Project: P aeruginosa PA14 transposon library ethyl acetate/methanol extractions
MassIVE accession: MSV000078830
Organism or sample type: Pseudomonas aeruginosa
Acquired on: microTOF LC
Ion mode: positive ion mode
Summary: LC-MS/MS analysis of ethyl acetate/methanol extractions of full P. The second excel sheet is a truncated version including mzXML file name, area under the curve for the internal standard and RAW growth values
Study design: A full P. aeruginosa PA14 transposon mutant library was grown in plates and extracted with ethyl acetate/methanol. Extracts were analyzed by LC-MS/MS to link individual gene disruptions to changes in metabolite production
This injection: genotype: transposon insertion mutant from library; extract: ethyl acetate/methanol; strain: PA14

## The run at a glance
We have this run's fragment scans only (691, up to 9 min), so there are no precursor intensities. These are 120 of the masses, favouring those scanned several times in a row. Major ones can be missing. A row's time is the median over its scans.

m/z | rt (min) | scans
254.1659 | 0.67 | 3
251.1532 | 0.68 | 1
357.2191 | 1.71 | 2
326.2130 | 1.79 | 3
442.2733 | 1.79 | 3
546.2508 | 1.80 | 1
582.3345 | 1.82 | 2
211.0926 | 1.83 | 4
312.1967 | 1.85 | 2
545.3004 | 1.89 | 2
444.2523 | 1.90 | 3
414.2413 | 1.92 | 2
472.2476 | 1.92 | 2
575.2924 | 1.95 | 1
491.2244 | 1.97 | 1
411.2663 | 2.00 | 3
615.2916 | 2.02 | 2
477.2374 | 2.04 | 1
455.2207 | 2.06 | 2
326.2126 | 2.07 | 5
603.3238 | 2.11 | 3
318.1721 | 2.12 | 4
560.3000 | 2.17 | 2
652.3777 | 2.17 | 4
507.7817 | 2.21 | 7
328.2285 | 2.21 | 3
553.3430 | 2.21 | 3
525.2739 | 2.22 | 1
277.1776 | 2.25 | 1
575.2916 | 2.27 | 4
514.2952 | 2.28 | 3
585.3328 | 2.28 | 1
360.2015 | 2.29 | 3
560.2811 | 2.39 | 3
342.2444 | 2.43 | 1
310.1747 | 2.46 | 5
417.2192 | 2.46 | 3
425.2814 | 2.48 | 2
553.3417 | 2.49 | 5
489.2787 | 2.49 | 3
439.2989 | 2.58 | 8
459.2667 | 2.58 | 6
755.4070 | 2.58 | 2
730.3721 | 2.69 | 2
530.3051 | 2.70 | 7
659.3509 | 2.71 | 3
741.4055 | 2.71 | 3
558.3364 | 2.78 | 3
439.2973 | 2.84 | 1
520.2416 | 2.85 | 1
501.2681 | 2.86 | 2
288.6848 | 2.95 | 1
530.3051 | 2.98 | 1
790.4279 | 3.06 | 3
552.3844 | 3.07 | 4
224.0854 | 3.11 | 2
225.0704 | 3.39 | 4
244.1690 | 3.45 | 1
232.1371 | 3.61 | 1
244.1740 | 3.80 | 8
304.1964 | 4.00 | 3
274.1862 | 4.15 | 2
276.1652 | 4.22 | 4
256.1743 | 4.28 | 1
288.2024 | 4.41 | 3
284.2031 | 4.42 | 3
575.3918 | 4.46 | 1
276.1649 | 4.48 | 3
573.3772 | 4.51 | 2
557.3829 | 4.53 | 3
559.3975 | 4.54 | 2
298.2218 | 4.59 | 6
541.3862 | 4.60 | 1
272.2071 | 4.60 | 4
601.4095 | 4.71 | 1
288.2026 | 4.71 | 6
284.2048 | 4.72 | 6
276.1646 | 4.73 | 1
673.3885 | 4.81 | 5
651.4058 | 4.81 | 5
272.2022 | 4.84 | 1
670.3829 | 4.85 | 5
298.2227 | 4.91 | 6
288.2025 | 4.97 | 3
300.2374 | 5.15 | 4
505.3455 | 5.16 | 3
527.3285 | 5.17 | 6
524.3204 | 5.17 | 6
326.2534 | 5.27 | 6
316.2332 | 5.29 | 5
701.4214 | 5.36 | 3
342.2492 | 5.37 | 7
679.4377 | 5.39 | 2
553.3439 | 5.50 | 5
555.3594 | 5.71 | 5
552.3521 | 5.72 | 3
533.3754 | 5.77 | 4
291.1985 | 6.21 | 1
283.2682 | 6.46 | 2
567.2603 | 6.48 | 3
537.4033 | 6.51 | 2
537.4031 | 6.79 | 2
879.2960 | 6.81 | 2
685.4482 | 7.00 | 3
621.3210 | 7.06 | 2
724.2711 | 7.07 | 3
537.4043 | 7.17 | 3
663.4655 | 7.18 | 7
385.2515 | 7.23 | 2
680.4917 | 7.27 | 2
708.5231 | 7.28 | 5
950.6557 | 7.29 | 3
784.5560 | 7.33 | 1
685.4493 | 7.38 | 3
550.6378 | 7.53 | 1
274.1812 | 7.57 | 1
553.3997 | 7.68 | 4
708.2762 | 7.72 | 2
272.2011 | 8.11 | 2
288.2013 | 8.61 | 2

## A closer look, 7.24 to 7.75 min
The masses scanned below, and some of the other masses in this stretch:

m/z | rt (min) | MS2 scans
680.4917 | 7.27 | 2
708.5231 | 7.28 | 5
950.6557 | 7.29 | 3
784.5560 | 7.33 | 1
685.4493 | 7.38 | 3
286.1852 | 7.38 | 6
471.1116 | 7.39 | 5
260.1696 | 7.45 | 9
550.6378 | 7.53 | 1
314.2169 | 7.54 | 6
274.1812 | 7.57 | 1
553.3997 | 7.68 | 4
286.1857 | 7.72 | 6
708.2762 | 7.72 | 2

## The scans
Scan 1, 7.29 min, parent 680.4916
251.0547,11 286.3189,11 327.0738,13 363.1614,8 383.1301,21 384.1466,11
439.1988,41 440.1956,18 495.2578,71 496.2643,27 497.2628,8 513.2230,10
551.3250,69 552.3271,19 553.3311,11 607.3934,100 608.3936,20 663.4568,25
Tentative composition C42H67NO4P+.
Peak formulas, by exact mass:
  m/z 439.1988 C26H32O4P+
  m/z 440.1956 C25H31NO4P+
  m/z 496.2643 C29H39NO4P+
  m/z 551.3250 C34H48O4P+
  m/z 607.3934 C38H56O4P+ loss of C4H11N
  m/z 663.4568 C42H64O4P+ loss of NH3

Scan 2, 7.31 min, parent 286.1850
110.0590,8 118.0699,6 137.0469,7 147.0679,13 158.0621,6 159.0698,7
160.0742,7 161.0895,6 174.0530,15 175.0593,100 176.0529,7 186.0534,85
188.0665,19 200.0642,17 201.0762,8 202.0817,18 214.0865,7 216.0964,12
Likely calcium adduct ion: CaC15H29NNa+.

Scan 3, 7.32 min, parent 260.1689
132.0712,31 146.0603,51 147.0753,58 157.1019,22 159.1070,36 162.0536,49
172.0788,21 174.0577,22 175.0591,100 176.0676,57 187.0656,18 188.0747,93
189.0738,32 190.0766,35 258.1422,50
Likely calcium adduct ion: CaC15H26N+. This scan alone may not settle the call.

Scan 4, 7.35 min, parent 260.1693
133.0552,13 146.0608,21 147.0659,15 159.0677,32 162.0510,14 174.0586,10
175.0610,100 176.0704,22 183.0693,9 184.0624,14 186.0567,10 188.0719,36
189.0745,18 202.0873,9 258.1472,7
Ion C16H22NO2+, likely [M+H]+ of C16H21NO2; structure open.
Structure candidates for C16H21NO2 [M+H]+, most likely first:
  2-heptyl-3-hydroxy-4(1H)-Quinolone, CCCCCCCc1nc2ccccc2c(O)c1O (0.24)
  not listed (0.76)
Peak formulas, by exact mass:
  m/z 146.0608 C9H8NO+
  m/z 176.0704 C10H10NO2+ loss of C6H12
  m/z 188.0719 C11H10NO2+ loss of C5H12
  m/z 202.0873 C12H12NO2+ loss of C4H10

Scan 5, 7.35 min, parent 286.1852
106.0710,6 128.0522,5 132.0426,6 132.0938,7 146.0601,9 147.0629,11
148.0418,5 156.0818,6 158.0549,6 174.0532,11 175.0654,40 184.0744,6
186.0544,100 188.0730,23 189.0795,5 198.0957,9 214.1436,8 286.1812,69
Ion C18H24NO2+, likely [M+H]+ of C18H23NO2; structure open.
Structure candidates for C18H23NO2 [M+H]+, most likely first:
  1-hydroxy-2-(non-1-en-1-yl)quinolin-4-one, CCCCCCCC=Cc1cc(=O)c2ccccc2n1O (0.17)
  not listed (0.83)
Peak formulas, by exact mass:
  m/z 132.0426 C8H6NO+
  m/z 146.0601 C9H8NO+
  m/z 156.0818 C11H10N+
  m/z 174.0532 C10H8NO2+
  m/z 186.0544 C11H8NO2+
  m/z 286.1812 C18H24NO2+ (precursor)

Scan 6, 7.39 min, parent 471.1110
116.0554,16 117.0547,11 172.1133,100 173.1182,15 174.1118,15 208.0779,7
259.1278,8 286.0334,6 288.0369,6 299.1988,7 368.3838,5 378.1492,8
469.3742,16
Tentative composition C26H16N4NaO4+. Another ion of the same compound would help confirm this.

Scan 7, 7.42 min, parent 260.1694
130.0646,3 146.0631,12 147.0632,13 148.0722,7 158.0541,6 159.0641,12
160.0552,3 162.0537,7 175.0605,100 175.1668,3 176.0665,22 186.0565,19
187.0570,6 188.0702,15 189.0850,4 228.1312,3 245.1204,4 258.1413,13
Likely calcium adduct ion: CaC15H26N+. This scan alone may not settle the call.

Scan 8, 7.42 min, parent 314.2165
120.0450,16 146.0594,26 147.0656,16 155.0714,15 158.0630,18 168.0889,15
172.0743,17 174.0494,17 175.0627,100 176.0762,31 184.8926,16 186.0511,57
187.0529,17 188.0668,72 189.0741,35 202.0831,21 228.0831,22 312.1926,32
Likely metal adduct ion. This scan alone may not settle the call.

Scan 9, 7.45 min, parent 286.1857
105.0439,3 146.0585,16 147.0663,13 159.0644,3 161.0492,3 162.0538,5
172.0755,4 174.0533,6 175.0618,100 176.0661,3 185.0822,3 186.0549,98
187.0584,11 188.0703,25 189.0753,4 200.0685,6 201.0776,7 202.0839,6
Likely calcium adduct ion: CaC15H29NNa+.

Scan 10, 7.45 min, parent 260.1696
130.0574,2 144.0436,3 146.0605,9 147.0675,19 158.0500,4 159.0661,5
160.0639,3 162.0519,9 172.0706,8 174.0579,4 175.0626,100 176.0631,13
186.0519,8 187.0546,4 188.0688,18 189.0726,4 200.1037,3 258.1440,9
Likely calcium adduct ion: CaC15H26N+. This scan alone may not settle the call.

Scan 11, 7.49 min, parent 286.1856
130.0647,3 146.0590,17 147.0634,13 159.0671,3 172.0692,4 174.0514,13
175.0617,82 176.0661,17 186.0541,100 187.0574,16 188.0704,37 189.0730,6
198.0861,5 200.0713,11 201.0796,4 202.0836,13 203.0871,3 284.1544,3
Likely calcium adduct ion: CaC15H29NNa+.

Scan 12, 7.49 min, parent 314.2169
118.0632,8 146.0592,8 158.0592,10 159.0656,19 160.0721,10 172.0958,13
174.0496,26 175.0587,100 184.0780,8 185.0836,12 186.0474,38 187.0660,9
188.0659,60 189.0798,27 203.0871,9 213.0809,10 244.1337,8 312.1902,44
Likely calcium adduct ion: CaC17H33NNa+.

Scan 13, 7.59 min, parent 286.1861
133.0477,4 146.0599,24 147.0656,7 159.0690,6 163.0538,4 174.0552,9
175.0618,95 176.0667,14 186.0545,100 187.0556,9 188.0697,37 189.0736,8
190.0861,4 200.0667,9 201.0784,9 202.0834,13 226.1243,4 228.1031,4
Likely calcium adduct ion: CaC15H29NNa+.

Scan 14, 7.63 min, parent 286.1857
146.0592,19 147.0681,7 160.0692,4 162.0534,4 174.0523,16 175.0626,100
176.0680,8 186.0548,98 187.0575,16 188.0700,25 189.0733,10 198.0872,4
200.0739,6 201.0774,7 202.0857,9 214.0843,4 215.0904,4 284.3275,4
Likely calcium adduct ion: CaC15H29NNa+.

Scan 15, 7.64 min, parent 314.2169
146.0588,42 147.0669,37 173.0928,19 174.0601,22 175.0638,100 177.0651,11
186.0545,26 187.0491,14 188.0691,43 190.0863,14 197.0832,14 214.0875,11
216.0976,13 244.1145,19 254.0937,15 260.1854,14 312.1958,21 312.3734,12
Likely metal adduct ion.

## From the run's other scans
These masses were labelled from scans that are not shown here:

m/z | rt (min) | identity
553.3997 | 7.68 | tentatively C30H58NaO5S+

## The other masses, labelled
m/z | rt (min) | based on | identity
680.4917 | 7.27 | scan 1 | tentatively C42H67NO4P+
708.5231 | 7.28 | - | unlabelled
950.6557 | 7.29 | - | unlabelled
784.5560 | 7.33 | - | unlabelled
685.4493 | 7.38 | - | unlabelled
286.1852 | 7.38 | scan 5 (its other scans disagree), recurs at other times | probably C18H23NO2 [M+H]+ (perhaps background, or a peak's tail)
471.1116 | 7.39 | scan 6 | tentatively C26H16N4NaO4+
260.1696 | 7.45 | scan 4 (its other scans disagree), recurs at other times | probably C16H21NO2 [M+H]+ (perhaps background, or a peak's tail)
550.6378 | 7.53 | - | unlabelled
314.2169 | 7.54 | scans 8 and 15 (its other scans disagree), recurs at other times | probably a metal adduct ion (perhaps background, or a peak's tail)
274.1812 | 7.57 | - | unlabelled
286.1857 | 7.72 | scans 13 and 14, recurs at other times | probably a calcium adduct ion (perhaps background, or a peak's tail)
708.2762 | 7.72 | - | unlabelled